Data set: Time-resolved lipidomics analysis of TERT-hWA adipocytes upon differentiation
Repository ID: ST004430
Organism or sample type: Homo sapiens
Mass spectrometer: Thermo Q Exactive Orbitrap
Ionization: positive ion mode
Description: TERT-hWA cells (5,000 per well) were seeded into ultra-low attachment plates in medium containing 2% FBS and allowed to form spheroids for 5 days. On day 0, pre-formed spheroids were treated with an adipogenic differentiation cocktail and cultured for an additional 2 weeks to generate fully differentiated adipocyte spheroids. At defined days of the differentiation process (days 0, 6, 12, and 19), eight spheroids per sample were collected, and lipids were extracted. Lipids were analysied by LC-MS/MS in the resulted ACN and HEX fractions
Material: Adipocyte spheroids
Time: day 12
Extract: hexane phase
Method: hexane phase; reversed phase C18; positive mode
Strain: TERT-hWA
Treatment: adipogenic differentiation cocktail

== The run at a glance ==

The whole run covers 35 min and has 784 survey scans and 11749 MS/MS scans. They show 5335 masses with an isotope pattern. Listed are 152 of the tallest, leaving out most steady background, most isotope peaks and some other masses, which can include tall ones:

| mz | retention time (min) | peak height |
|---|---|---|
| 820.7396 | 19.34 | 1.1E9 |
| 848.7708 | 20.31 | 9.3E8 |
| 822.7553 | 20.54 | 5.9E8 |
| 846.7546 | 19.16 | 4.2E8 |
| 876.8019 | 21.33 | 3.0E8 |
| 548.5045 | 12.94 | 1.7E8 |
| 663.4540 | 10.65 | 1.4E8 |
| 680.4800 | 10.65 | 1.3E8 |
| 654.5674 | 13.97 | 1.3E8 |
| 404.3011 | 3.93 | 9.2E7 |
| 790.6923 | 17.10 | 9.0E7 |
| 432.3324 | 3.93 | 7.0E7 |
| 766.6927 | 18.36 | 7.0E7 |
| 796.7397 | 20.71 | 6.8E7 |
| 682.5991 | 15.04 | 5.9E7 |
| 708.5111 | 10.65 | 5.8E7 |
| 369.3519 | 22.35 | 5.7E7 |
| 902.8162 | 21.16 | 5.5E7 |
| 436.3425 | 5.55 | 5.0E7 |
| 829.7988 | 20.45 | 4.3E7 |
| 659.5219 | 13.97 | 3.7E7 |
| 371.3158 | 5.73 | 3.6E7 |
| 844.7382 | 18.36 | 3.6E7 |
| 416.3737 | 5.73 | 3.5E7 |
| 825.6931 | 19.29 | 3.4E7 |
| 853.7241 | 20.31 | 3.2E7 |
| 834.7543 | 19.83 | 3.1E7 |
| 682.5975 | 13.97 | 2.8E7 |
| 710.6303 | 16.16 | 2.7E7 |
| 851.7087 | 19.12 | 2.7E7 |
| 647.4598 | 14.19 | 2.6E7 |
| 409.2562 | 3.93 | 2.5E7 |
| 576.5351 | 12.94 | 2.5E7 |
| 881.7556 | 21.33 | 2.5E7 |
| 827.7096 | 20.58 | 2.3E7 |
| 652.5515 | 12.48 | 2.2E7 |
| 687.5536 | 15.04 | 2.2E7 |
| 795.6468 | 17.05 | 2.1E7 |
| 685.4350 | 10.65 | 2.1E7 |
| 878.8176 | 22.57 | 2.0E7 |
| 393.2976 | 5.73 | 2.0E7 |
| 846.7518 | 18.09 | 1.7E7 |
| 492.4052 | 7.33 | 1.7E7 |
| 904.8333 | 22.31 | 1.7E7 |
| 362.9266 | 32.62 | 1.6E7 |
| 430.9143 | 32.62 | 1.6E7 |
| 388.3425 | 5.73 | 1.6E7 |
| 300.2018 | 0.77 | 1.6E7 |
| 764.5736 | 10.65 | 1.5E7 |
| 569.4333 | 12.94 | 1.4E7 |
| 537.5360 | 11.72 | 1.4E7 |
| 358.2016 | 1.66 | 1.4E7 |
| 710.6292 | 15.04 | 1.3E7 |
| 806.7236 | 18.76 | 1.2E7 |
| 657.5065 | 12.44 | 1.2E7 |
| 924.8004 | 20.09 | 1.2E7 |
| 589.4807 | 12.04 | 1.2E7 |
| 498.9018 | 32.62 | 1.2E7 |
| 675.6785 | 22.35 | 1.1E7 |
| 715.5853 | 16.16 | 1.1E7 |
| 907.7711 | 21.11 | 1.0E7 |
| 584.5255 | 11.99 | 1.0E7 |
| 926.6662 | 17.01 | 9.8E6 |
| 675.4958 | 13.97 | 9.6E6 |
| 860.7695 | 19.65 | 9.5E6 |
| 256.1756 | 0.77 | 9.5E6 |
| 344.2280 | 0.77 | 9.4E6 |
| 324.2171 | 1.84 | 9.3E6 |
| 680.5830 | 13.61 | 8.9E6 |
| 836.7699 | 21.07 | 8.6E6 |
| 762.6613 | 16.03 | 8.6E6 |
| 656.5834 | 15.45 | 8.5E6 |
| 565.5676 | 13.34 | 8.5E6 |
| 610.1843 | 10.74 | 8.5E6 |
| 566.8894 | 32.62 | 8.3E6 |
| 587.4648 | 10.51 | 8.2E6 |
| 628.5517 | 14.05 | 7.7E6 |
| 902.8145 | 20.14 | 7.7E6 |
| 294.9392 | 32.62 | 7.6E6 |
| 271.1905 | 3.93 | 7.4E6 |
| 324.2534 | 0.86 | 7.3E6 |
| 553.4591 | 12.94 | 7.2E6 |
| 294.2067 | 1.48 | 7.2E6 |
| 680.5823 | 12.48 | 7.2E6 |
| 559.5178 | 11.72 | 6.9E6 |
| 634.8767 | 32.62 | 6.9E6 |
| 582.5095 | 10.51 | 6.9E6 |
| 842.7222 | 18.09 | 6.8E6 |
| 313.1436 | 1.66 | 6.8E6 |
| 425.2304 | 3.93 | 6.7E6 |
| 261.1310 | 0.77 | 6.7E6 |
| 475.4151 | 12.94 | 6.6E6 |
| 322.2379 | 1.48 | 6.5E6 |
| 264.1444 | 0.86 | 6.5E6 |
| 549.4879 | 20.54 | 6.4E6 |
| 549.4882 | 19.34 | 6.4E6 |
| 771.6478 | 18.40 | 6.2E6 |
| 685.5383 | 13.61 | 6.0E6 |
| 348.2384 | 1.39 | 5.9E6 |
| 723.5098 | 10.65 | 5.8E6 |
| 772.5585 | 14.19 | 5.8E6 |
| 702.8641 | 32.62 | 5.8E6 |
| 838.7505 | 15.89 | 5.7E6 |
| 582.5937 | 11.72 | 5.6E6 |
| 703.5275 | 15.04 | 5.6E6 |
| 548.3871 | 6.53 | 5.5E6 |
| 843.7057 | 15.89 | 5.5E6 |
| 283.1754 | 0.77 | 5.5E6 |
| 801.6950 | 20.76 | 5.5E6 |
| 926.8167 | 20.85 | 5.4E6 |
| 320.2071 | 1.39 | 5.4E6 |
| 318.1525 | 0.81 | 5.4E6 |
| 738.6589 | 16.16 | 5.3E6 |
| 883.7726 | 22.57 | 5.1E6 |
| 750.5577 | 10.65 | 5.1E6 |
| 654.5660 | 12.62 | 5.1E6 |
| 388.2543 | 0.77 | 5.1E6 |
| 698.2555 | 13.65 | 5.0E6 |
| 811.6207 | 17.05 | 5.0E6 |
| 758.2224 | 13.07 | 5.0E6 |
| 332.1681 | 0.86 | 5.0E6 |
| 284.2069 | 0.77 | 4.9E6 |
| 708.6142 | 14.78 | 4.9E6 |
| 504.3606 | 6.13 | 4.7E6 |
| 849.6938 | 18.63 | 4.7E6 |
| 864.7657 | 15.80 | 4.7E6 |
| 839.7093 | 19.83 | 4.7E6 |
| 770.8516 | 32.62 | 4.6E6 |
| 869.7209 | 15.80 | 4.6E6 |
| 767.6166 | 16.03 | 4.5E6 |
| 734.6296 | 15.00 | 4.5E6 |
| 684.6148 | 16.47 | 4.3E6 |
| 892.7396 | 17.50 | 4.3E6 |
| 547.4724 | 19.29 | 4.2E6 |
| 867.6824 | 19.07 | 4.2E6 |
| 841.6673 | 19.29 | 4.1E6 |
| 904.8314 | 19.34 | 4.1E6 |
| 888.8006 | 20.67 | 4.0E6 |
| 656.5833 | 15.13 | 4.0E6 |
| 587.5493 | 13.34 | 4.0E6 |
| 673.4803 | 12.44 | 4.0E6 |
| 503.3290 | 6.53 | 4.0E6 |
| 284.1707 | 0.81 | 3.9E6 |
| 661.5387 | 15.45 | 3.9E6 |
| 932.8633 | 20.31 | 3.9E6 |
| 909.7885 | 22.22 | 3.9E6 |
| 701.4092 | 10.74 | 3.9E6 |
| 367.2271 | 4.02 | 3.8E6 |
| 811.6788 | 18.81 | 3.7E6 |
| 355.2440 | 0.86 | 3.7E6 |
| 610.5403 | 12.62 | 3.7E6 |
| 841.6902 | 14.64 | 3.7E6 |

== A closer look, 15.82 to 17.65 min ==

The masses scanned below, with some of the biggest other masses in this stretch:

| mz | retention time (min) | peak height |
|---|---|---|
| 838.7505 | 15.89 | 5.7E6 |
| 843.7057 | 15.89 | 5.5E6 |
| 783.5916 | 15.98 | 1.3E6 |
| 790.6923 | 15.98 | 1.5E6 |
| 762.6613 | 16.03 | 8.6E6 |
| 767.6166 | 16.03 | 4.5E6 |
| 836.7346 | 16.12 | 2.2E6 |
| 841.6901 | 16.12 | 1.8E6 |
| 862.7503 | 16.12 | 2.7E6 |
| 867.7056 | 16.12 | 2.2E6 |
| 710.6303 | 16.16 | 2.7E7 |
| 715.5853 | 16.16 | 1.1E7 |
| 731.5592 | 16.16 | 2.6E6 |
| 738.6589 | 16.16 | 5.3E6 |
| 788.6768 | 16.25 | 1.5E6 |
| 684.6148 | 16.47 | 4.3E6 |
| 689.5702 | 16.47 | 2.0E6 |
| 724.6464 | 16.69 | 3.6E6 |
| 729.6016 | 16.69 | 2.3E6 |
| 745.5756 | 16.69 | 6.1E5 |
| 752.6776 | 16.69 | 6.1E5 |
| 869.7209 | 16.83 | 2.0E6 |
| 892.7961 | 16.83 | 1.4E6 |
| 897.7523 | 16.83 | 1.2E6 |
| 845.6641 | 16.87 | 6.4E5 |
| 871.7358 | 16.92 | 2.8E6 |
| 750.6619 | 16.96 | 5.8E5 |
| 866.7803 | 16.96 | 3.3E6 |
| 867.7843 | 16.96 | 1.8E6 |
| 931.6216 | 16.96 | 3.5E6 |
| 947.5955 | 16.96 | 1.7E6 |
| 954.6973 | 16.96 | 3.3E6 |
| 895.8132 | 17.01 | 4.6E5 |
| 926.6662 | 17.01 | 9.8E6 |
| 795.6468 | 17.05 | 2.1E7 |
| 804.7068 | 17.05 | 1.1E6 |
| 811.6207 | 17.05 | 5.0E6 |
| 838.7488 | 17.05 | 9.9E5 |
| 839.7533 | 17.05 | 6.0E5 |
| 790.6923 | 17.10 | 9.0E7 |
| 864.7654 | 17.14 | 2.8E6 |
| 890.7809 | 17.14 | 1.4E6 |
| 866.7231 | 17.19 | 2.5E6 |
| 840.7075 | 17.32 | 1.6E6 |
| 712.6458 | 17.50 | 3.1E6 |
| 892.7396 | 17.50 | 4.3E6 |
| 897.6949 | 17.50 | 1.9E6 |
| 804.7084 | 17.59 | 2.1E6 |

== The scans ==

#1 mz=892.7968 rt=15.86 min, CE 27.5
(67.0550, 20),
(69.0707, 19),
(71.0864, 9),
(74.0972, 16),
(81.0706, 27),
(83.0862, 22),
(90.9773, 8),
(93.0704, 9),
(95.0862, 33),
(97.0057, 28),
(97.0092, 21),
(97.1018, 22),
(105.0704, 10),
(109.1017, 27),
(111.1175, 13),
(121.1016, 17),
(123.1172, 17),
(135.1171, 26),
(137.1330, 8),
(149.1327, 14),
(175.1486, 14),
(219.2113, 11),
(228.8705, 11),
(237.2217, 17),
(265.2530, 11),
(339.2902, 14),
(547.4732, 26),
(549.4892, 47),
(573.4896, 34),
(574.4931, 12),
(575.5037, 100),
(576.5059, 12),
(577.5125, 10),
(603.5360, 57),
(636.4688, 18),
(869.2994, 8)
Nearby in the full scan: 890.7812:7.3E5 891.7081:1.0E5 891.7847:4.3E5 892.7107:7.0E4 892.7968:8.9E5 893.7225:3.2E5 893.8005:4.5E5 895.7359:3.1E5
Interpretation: Tentative composition C55H106NO7+.
Assigned peaks:
m/z 603.5360 C39H71O4+
m/z 575.5037 C37H67O4+
m/z 549.4892 C35H65O4+
m/z 547.4732 C35H63O4+
m/z 339.2902 C21H39O3+
m/z 265.2530 C18H33O+
m/z 237.2217 C16H29O+
m/z 219.2113 C16H27+
m/z 175.1486 C13H19+
m/z 149.1327 C11H17+
m/z 137.1330 C10H17+
m/z 135.1171 C10H15+
m/z 123.1172 C9H15+
m/z 121.1016 C9H13+
m/z 111.1175 C8H15+
m/z 109.1017 C8H13+
m/z 105.0704 C8H9+
m/z 97.1018 C7H13+
m/z 95.0862 C7H11+
m/z 93.0704 C7H9+
m/z 83.0862 C6H11+
m/z 81.0706 C6H9+
m/z 71.0864 C5H11+
m/z 69.0707 C5H9+
m/z 67.0550 C5H7+

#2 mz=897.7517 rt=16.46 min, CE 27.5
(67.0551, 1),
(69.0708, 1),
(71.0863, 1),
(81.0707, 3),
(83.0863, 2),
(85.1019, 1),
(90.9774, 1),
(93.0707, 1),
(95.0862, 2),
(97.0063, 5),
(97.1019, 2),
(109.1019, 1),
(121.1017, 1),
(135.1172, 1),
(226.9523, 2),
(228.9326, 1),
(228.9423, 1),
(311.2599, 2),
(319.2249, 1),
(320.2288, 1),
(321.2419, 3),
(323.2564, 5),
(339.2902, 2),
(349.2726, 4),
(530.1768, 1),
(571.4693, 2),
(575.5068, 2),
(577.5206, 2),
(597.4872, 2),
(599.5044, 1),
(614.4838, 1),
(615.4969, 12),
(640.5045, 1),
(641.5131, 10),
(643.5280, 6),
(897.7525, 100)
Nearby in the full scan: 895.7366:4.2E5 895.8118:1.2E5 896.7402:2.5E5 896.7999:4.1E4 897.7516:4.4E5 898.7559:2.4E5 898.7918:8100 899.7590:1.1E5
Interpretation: Tentative composition C55H102NaO7+.
Assigned peaks:
m/z 897.7525 precursor
m/z 643.5280 C39H72NaO5+
m/z 641.5131 C39H70NaO5+
m/z 615.4969 C37H68NaO5+
m/z 597.4872 C37H66NaO4+
m/z 575.5068 C37H67O4+
m/z 349.2726 C20H38NaO3+
m/z 339.2902 C21H39O3+
m/z 323.2564 C18H36NaO3+
m/z 321.2419 C18H34NaO3+
m/z 319.2249 C18H32NaO3+
m/z 311.2599 C19H35O3+
m/z 135.1172 C10H15+
m/z 121.1017 C9H13+
m/z 109.1019 C8H13+
m/z 97.1019 C7H13+
m/z 95.0862 C7H11+
m/z 93.0707 C7H9+
m/z 85.1019 C6H13+
m/z 83.0863 C6H11+
m/z 81.0707 C6H9+
m/z 71.0863 C5H11+
m/z 69.0708 C5H9+
m/z 67.0551 C5H7+

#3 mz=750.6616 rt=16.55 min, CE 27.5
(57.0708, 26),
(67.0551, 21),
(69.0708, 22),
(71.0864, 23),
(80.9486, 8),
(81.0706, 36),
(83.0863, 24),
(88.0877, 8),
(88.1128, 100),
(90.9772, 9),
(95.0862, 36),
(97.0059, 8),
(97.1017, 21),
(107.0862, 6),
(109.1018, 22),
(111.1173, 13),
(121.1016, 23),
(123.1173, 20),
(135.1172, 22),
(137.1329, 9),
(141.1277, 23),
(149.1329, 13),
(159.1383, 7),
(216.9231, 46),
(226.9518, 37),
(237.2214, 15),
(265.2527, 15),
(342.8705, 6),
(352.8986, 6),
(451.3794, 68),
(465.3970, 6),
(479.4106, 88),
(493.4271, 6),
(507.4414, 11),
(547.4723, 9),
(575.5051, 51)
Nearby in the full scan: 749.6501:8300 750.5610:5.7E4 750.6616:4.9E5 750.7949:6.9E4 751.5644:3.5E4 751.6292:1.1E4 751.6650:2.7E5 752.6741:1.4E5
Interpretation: Composition C46H88NO6+; not identified further. Confidence 0.98. Class: Glycerolipids.
Assigned peaks:
m/z 575.5051 C37H67O4+
m/z 547.4723 C35H63O4+
m/z 507.4414 C32H59O4+
m/z 493.4271 C31H57O4+
m/z 479.4106 C30H55O4+
m/z 465.3970 C29H53O4+
m/z 451.3794 C28H51O4+
m/z 265.2527 C18H33O+
m/z 237.2214 C16H29O+
m/z 159.1383 C9H19O2+
m/z 149.1329 C11H17+
m/z 141.1277 C9H17O+
m/z 137.1329 C10H17+
m/z 135.1172 C10H15+
m/z 123.1173 C9H15+
m/z 121.1016 C9H13+
m/z 111.1173 C8H15+
m/z 109.1018 C8H13+
m/z 107.0862 C8H11+
m/z 97.1017 C7H13+
m/z 95.0862 C7H11+
m/z 83.0863 C6H11+
m/z 81.0706 C6H9+
m/z 71.0864 C5H11+
m/z 69.0708 C5H9+
m/z 67.0551 C5H7+
m/z 57.0708 C4H9+

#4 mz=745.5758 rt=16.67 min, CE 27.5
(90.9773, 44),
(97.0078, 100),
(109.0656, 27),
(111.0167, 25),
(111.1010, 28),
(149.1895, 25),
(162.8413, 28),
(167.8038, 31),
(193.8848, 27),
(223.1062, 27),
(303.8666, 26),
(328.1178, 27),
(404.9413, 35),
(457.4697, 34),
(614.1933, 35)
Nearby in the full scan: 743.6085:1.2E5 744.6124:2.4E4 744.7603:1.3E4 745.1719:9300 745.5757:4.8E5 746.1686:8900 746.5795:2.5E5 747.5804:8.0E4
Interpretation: Composition C44H82KO6+; not identified further. Another ion of the same compound would help confirm this. Much of the strong signal is not assigned to this ion.

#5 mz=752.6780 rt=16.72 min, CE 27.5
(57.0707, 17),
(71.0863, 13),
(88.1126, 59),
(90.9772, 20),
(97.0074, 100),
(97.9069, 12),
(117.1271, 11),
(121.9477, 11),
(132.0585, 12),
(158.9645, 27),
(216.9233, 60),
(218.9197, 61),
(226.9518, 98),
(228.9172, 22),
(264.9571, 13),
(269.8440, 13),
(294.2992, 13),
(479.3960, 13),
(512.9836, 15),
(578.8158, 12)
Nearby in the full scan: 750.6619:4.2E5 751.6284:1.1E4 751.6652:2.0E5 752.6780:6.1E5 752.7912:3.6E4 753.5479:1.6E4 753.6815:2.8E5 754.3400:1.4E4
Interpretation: Small ions: 88.1126 C5H14N+, 71.0863 C5H11+, 57.0707 C4H9+.

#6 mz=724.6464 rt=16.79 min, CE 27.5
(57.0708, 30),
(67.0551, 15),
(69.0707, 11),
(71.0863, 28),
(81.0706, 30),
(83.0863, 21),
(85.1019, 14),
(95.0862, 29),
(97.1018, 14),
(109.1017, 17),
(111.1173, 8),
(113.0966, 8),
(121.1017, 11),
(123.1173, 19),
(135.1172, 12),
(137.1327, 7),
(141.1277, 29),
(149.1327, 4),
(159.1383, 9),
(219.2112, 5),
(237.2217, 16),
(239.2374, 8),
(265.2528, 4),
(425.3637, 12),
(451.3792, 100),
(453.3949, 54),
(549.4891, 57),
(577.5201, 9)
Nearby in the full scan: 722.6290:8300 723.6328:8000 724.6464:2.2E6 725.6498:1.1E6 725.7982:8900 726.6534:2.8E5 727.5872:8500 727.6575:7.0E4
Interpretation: Appears at about the same time as scan 4, and together they fit one molecule, C44H82O6, as [M+K]+ there and [M+NH4]+ here. Level 3: TG 41:1 | C44H82O6 | [M+NH4]+.
Assigned peaks:
m/z 577.5201 C37H69O4+
m/z 549.4891 C35H65O4+
m/z 453.3949 C28H53O4+
m/z 451.3792 C28H51O4+
m/z 425.3637 C26H49O4+
m/z 239.2374 C16H31O+
m/z 237.2217 C16H29O+
m/z 219.2112 C16H27+
m/z 159.1383 C9H19O2+
m/z 149.1327 C11H17+
m/z 141.1277 C9H17O+
m/z 137.1327 C10H17+
m/z 135.1172 C10H15+
m/z 123.1173 C9H15+
m/z 121.1017 C9H13+
m/z 113.0966 C7H13O+
m/z 111.1173 C8H15+
m/z 109.1017 C8H13+
m/z 97.1018 C7H13+
m/z 95.0862 C7H11+
m/z 85.1019 C6H13+
m/z 83.0863 C6H11+
m/z 81.0706 C6H9+
m/z 71.0863 C5H11+
m/z 69.0707 C5H9+
m/z 67.0551 C5H7+
m/z 57.0708 C4H9+

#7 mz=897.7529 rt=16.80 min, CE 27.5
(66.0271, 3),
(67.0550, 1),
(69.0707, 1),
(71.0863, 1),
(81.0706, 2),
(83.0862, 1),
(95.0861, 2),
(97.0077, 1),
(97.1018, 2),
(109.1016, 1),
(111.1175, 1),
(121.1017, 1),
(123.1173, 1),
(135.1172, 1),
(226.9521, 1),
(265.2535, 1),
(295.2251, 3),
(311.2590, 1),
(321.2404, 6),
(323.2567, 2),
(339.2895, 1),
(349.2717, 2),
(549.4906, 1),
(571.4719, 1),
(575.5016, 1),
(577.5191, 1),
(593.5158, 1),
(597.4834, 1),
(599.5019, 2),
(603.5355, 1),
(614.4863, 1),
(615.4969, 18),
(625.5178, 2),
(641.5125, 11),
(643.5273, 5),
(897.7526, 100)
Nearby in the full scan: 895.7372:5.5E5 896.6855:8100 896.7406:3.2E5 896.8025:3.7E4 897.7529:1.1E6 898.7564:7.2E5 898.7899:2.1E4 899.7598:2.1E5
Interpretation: Tentative composition C55H102NaO7+.
Assigned peaks:
m/z 897.7526 precursor
m/z 641.5125 C39H70NaO5+
m/z 625.5178 C39H70NaO4+
m/z 615.4969 C37H68NaO5+
m/z 599.5019 C37H68NaO4+
m/z 577.5191 C35H70NaO4+
m/z 575.5016 C35H68NaO4+
m/z 349.2717 C20H38NaO3+
m/z 323.2567 C18H36NaO3+
m/z 321.2404 C18H34NaO3+
m/z 311.2590 C19H35O3+
m/z 295.2251 C16H32NaO3+
m/z 265.2535 C18H33O+
m/z 135.1172 C10H15+
m/z 123.1173 C9H15+
m/z 121.1017 C9H13+
m/z 109.1016 C8H13+
m/z 97.1018 C7H13+
m/z 95.0861 C7H11+
m/z 83.0862 C6H11+
m/z 81.0706 C6H9+
m/z 71.0863 C5H11+
m/z 69.0707 C5H9+
m/z 67.0550 C5H7+

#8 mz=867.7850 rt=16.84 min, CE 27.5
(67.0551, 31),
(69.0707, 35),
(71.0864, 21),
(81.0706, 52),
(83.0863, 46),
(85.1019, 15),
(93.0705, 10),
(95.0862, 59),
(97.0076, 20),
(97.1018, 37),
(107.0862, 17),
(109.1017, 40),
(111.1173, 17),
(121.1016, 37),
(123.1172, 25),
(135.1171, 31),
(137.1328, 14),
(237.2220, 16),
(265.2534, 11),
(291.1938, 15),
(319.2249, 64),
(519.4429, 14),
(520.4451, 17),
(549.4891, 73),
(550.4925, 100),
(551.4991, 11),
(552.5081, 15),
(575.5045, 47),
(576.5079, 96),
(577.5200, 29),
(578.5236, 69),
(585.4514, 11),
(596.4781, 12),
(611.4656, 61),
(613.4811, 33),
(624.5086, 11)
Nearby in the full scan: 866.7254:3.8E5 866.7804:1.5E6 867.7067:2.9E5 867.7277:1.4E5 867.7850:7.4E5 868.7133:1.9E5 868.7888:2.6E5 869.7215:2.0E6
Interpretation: Composition C53H104NO7+; not identified further. Confidence 0.97. Class: Glycerolipids. What was isolated is the M+1 isotope of that ion.

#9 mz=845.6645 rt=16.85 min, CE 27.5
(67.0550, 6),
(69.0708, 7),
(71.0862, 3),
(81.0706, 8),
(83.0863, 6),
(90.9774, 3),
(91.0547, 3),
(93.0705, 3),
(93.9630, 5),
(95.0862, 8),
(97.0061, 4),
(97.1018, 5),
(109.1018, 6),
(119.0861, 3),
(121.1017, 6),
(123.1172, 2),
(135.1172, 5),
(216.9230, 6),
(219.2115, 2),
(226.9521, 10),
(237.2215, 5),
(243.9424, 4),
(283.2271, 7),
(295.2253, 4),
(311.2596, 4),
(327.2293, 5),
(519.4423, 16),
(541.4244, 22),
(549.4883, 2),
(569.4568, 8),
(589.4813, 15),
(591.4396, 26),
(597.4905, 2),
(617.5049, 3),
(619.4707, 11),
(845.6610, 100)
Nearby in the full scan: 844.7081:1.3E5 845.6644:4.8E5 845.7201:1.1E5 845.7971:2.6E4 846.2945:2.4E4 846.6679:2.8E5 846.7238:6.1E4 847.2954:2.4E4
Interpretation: Small ions: 135.1172 C10H15+, 123.1172 C9H15+, 121.1017 C9H13+, 119.0861 C9H11+, 109.1018 C8H13+, 97.1018 C7H13+, 95.0862 C7H11+, 93.0705 C7H9+, 91.0547 C7H7+, 83.0863 C6H11+, 81.0706 C6H9+, 71.0862 C5H11+, 69.0708 C5H9+, 67.0550 C5H7+.

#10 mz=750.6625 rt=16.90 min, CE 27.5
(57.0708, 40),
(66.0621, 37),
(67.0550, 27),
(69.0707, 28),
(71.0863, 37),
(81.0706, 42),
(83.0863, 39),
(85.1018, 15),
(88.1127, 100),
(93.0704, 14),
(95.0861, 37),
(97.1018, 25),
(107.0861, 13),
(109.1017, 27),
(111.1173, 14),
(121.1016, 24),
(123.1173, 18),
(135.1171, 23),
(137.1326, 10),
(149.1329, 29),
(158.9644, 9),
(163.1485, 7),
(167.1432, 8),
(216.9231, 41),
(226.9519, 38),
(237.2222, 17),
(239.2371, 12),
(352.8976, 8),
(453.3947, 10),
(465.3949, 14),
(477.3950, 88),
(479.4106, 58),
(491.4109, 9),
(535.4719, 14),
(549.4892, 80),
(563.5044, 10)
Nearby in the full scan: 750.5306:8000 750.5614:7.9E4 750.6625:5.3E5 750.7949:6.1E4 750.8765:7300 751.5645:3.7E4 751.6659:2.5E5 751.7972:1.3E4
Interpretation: Composition C46H88NO6+; not identified further. Confidence 0.95. Class: Glycerolipids.
Assigned peaks:
m/z 563.5044 C36H67O4+
m/z 549.4892 C35H65O4+
m/z 491.4109 C31H55O4+
m/z 479.4106 C30H55O4+
m/z 477.3950 C30H53O4+
m/z 465.3949 C29H53O4+
m/z 453.3947 C28H53O4+
m/z 239.2371 C16H31O+
m/z 237.2222 C16H29O+
m/z 167.1432 C11H19O+
m/z 163.1485 C12H19+
m/z 149.1329 C11H17+
m/z 137.1326 C10H17+
m/z 135.1171 C10H15+
m/z 123.1173 C9H15+
m/z 121.1016 C9H13+
m/z 111.1173 C8H15+
m/z 109.1017 C8H13+
m/z 107.0861 C8H11+
m/z 97.1018 C7H13+
m/z 95.0861 C7H11+
m/z 93.0704 C7H9+
m/z 85.1018 C6H13+
m/z 83.0863 C6H11+
m/z 81.0706 C6H9+
m/z 71.0863 C5H11+
m/z 69.0707 C5H9+
m/z 67.0550 C5H7+
m/z 57.0708 C4H9+

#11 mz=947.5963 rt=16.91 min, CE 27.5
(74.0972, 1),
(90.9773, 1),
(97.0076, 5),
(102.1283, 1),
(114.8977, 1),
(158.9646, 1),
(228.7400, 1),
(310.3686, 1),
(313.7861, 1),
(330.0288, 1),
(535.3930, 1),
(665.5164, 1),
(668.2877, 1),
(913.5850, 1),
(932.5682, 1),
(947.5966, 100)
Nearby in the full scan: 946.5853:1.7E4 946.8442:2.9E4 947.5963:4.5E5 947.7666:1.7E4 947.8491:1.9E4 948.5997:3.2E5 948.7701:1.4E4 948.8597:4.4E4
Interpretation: Small ions: 102.1283 C6H16N+, 74.0972 C4H12N+.

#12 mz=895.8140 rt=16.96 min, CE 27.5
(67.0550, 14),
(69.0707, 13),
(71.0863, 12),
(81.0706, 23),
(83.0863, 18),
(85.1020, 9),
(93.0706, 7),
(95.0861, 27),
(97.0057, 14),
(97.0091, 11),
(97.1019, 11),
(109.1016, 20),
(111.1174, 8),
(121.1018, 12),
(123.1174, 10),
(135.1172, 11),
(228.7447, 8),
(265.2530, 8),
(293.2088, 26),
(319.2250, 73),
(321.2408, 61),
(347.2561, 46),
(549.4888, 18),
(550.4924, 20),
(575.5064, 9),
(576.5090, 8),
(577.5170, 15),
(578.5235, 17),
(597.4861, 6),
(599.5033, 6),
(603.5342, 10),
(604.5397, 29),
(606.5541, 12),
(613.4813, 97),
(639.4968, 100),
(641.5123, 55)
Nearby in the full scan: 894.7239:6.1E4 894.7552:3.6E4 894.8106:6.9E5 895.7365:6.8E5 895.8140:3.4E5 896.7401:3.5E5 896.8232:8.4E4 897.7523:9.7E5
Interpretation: Tentative composition C55H108NO7+. What was isolated is the M+1 isotope of that ion. The spectrum may be mixed.

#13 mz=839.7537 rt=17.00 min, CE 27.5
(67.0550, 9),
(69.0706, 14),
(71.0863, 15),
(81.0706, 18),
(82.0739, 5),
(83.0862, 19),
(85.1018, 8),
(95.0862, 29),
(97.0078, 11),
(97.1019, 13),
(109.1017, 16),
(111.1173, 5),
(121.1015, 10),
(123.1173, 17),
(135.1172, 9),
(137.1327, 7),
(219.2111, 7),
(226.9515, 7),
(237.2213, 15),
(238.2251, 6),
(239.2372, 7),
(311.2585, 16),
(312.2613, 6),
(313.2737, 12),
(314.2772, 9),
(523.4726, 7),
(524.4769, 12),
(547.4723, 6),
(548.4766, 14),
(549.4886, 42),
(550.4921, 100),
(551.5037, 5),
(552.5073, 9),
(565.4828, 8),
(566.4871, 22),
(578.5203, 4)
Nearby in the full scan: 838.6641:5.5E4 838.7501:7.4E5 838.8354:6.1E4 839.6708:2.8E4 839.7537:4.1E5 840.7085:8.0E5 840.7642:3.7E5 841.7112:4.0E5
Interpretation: Composition C51H100NO7+; not identified further. Confidence 0.94. Class: Glycerolipids. What was isolated is the M+1 isotope of that ion.

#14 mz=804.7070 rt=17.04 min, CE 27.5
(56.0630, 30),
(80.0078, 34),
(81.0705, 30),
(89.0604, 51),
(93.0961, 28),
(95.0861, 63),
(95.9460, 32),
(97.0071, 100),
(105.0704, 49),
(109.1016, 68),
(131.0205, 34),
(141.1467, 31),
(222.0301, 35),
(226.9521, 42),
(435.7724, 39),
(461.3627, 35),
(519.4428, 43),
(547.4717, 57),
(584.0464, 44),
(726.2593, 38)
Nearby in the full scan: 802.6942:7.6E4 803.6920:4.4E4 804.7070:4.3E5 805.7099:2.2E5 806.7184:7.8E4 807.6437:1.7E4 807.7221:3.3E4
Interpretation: Level 3: TG 47:3 | C50H90O6 | [M+NH4]+.
Assigned peaks:
m/z 519.4428 C33H59O4+
m/z 461.3627 C29H49O4+
m/z 109.1016 C8H13+
m/z 105.0704 C8H9+
m/z 95.0861 C7H11+
m/z 81.0705 C6H9+

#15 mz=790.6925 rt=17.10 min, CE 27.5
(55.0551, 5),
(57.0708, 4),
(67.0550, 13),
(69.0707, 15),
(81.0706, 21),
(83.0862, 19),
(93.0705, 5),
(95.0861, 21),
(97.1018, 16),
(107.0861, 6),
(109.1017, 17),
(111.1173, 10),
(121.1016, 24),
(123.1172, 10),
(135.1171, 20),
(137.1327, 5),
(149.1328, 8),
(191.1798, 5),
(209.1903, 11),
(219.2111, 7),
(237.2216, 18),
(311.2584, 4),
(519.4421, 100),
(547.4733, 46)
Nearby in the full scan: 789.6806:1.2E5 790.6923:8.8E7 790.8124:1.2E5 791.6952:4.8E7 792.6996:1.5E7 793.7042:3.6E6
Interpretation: Level 3: TG 46:3 | C49H88O6 | [M+NH4]+.
Assigned peaks:
m/z 547.4733 C35H63O4+
m/z 519.4421 C33H59O4+
m/z 237.2216 C16H29O+
m/z 219.2111 C16H27+
m/z 209.1903 C14H25O+
m/z 191.1798 C14H23+
m/z 149.1328 C11H17+
m/z 137.1327 C10H17+
m/z 135.1171 C10H15+
m/z 123.1172 C9H15+
m/z 121.1016 C9H13+
m/z 111.1173 C8H15+
m/z 109.1017 C8H13+
m/z 107.0861 C8H11+
m/z 97.1018 C7H13+
m/z 95.0861 C7H11+
m/z 93.0705 C7H9+
m/z 83.0862 C6H11+
m/z 81.0706 C6H9+
m/z 69.0707 C5H9+
m/z 67.0550 C5H7+
m/z 57.0708 C4H9+
m/z 55.0551 C4H7+

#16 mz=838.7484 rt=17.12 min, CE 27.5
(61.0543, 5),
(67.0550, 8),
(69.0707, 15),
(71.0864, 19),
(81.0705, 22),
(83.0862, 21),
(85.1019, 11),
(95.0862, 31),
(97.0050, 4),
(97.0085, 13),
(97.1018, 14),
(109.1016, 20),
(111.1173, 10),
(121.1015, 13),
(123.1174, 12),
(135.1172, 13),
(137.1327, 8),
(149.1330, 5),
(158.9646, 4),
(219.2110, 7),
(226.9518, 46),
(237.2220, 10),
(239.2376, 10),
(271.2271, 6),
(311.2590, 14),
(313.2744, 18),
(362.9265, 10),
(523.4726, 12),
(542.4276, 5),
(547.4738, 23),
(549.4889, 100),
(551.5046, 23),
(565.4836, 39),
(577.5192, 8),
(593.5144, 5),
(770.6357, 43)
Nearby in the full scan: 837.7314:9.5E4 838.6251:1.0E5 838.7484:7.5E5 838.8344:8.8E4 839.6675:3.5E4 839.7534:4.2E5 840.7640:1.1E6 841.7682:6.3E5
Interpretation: Tentative composition C51H100NO7+.
Assigned peaks:
m/z 593.5144 C37H69O5+
m/z 577.5192 C37H69O4+
m/z 565.4836 C35H65O5+
m/z 551.5046 C35H67O4+
m/z 549.4889 C35H65O4+
m/z 523.4726 C33H63O4+
m/z 313.2744 C19H37O3+
m/z 311.2590 C19H35O3+
m/z 271.2271 C16H31O3+
m/z 239.2376 C16H31O+
m/z 237.2220 C16H29O+
m/z 219.2110 C16H27+
m/z 149.1330 C11H17+
m/z 137.1327 C10H17+
m/z 135.1172 C10H15+
m/z 123.1174 C9H15+
m/z 121.1015 C9H13+
m/z 111.1173 C8H15+
m/z 109.1016 C8H13+
m/z 97.1018 C7H13+
m/z 95.0862 C7H11+
m/z 85.1019 C6H13+
m/z 83.0862 C6H11+
m/z 81.0705 C6H9+
m/z 71.0864 C5H11+
m/z 69.0707 C5H9+
m/z 67.0550 C5H7+

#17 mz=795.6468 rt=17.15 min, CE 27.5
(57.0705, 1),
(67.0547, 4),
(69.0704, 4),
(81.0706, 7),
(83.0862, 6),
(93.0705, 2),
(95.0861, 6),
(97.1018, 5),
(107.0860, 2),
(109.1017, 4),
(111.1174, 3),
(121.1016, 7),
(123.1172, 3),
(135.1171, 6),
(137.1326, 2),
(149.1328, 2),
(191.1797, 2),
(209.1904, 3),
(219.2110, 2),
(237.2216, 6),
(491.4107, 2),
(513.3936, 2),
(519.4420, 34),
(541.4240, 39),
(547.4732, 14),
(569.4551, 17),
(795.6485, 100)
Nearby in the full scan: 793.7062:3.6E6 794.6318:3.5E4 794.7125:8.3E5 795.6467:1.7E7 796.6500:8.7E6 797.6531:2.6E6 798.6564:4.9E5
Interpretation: Appears at about the same time as scan 15, and together they fit one molecule, C49H88O6, as [M+NH4]+ there and [M+Na]+ here. The ion is then C49H88NaO6+.
Assigned peaks:
m/z 795.6485 precursor
m/z 569.4551 C35H62NaO4+
m/z 541.4240 C33H58NaO4+
m/z 513.3936 C31H54NaO4+
m/z 237.2216 C16H29O+
m/z 219.2110 C16H27+
m/z 209.1904 C14H25O+
m/z 149.1328 C11H17+
m/z 137.1326 C10H17+
m/z 135.1171 C10H15+
m/z 123.1172 C9H15+
m/z 121.1016 C9H13+
m/z 111.1174 C8H15+
m/z 109.1017 C8H13+
m/z 107.0860 C8H11+
m/z 97.1018 C7H13+
m/z 95.0861 C7H11+
m/z 93.0705 C7H9+
m/z 83.0862 C6H11+
m/z 81.0706 C6H9+
m/z 69.0704 C5H9+
m/z 67.0547 C5H7+

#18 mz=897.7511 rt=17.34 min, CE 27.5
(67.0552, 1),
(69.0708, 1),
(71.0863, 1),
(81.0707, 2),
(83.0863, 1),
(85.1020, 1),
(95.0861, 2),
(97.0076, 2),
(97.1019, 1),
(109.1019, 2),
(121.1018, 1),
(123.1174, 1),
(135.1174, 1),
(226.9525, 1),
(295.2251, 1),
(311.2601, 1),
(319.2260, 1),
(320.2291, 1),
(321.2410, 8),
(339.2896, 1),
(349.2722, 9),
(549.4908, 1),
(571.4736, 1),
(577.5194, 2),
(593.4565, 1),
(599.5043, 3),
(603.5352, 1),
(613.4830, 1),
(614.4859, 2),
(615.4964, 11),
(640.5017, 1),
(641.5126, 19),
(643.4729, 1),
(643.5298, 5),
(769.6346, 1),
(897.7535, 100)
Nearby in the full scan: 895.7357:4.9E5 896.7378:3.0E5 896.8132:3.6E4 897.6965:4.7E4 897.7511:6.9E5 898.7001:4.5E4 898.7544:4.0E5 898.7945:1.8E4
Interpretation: Tentative composition C55H102NaO7+.
Assigned peaks:
m/z 897.7535 precursor
m/z 641.5126 C39H70NaO5+
m/z 615.4964 C37H68NaO5+
m/z 549.4908 C35H65O4+
m/z 349.2722 C20H38NaO3+
m/z 321.2410 C18H34NaO3+
m/z 319.2260 C18H32NaO3+
m/z 311.2601 C19H35O3+
m/z 295.2251 C16H32NaO3+
m/z 135.1174 C10H15+
m/z 123.1174 C9H15+
m/z 121.1018 C9H13+
m/z 109.1019 C8H13+
m/z 97.1019 C7H13+
m/z 95.0861 C7H11+
m/z 85.1020 C6H13+
m/z 83.0863 C6H11+
m/z 81.0707 C6H9+
m/z 69.0708 C5H9+
m/z 67.0552 C5H7+

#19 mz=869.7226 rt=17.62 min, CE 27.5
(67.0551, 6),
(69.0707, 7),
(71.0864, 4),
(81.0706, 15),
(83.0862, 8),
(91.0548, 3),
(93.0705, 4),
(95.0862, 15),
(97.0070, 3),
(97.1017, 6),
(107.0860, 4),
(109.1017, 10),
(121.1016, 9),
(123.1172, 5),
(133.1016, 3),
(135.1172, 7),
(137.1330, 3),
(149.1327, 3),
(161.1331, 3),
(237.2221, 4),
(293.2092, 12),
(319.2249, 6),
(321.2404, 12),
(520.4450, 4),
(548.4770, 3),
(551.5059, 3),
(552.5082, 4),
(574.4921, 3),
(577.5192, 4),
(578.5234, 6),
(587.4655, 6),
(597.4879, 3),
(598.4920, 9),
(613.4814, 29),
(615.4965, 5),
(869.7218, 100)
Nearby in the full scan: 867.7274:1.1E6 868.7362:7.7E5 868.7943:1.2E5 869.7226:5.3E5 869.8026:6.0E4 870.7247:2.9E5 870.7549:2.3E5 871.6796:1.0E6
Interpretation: Tentative composition C53H98NaO7+.
Assigned peaks:
m/z 869.7218 precursor
m/z 615.4965 C37H68NaO5+
m/z 613.4814 C37H66NaO5+
m/z 597.4879 C37H66NaO4+
m/z 587.4655 C35H64NaO5+
m/z 577.5192 C35H70NaO4+
m/z 321.2404 C18H34NaO3+
m/z 319.2249 C18H32NaO3+
m/z 293.2092 C16H30NaO3+
m/z 237.2221 C16H29O+
m/z 161.1331 C12H17+
m/z 149.1327 C11H17+
m/z 137.1330 C10H17+
m/z 135.1172 C10H15+
m/z 133.1016 C10H13+
m/z 123.1172 C9H15+
m/z 121.1016 C9H13+
m/z 109.1017 C8H13+
m/z 107.0860 C8H11+
m/z 97.1017 C7H13+
m/z 95.0862 C7H11+
m/z 93.0705 C7H9+
m/z 91.0548 C7H7+
m/z 83.0862 C6H11+
m/z 81.0706 C6H9+
m/z 71.0864 C5H11+
m/z 69.0707 C5H9+
m/z 67.0551 C5H7+

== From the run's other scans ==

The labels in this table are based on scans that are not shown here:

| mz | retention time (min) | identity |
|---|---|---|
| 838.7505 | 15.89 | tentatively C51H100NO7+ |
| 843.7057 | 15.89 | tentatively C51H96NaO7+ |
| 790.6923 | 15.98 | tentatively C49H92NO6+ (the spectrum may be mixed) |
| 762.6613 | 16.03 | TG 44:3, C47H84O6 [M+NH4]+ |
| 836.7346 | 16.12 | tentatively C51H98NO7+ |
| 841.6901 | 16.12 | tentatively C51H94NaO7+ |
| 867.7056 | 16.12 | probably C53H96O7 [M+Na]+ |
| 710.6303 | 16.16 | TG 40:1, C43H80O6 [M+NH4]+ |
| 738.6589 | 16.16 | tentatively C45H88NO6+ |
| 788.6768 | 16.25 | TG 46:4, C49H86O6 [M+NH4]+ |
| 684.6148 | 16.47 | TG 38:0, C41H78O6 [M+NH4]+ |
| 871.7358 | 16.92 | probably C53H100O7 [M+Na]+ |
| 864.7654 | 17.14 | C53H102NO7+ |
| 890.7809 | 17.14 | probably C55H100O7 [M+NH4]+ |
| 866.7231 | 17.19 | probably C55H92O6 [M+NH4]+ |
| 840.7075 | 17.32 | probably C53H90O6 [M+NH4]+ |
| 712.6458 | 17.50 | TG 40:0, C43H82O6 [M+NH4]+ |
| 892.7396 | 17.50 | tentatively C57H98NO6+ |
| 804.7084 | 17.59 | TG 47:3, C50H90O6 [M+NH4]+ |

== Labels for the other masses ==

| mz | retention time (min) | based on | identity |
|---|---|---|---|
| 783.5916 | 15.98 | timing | probably [M+K]+ of the molecule that gives 762.6613 (TG 44:3) |
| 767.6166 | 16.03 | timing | probably [M+Na]+ of the molecule that gives 762.6613 (TG 44:3) |
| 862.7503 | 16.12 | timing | probably [M+NH4]+ of the molecule that gives 867.7056 (C53H96O7) |
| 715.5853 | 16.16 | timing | probably [M+Na]+ of the molecule that gives 710.6303 (TG 40:1) |
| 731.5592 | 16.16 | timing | probably [M+K]+ of the molecule that gives 710.6303 (TG 40:1) |
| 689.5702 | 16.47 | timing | probably [M+Na]+ of the molecule that gives 684.6148 (TG 38:0) |
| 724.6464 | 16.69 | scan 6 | TG 41:1, C44H82O6 [M+NH4]+ |
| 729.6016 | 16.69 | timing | probably [M+Na]+ of the molecule that gives 724.6464 (TG 41:1) |
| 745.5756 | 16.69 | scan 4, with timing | probably [M+K]+ of the molecule that gives 724.6464 (TG 41:1) |
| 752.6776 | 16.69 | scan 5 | unassigned |
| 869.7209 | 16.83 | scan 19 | tentatively C53H98NaO7+ |
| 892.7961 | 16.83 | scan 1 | tentatively C55H106NO7+ |
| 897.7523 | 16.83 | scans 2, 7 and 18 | tentatively C55H102NaO7+ |
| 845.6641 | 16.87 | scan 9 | unassigned |
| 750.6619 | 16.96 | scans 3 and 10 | C46H88NO6+ |
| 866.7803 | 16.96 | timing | probably [M+NH4]+ of the molecule that gives 871.7358 (C53H100O7) |
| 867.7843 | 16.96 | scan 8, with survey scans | probably an isotope peak of 866.7797 |
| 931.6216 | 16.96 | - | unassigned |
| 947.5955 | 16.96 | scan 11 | unassigned |
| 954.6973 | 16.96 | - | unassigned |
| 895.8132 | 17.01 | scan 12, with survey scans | probably an isotope peak of 894.8091 |
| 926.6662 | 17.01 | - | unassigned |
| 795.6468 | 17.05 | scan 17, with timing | probably [M+Na]+ of the molecule that gives 790.6923 (TG 46:3) |
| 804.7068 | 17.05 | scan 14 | TG 47:3, C50H90O6 [M+NH4]+ |
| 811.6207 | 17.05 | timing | probably [M+K]+ of the molecule that gives 790.6923 (TG 46:3) |
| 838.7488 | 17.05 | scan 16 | tentatively C51H100NO7+ |
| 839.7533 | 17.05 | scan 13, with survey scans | probably an isotope peak of 838.7488 |
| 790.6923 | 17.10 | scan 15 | TG 46:3, C49H88O6 [M+NH4]+ |
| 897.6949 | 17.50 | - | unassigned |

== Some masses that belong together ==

- At 16.03 min, 3 masses probably come from one molecule, TG 44:3 (C47H84O6): 762.6613 [M+NH4]+, 767.6166 [M+Na]+ and 783.5916 [M+K]+.
- At 16.12 min, 2 masses probably come from one molecule, C53H96O7: 867.7056 [M+Na]+ and 862.7503 [M+NH4]+.
- At 16.16 min, 3 masses probably come from one molecule, TG 40:1 (C43H80O6): 710.6303 [M+NH4]+, 715.5853 [M+Na]+ and 731.5592 [M+K]+.
- At 16.47 min, 2 masses probably come from one molecule, TG 38:0 (C41H78O6): 684.6148 [M+NH4]+ and 689.5702 [M+Na]+.
- At 16.69 min, 3 masses probably come from one molecule, TG 41:1 (C44H82O6): 724.6464 [M+NH4]+, 729.6016 [M+Na]+ and 745.5756 [M+K]+.
- At 16.92 min, 2 masses probably come from one molecule, C53H100O7: 871.7358 [M+Na]+ and 866.7803 [M+NH4]+.
- At 17.10 min, 3 masses probably come from one molecule, TG 46:3 (C49H88O6): 790.6923 [M+NH4]+, 795.6468 [M+Na]+ and 811.6207 [M+K]+.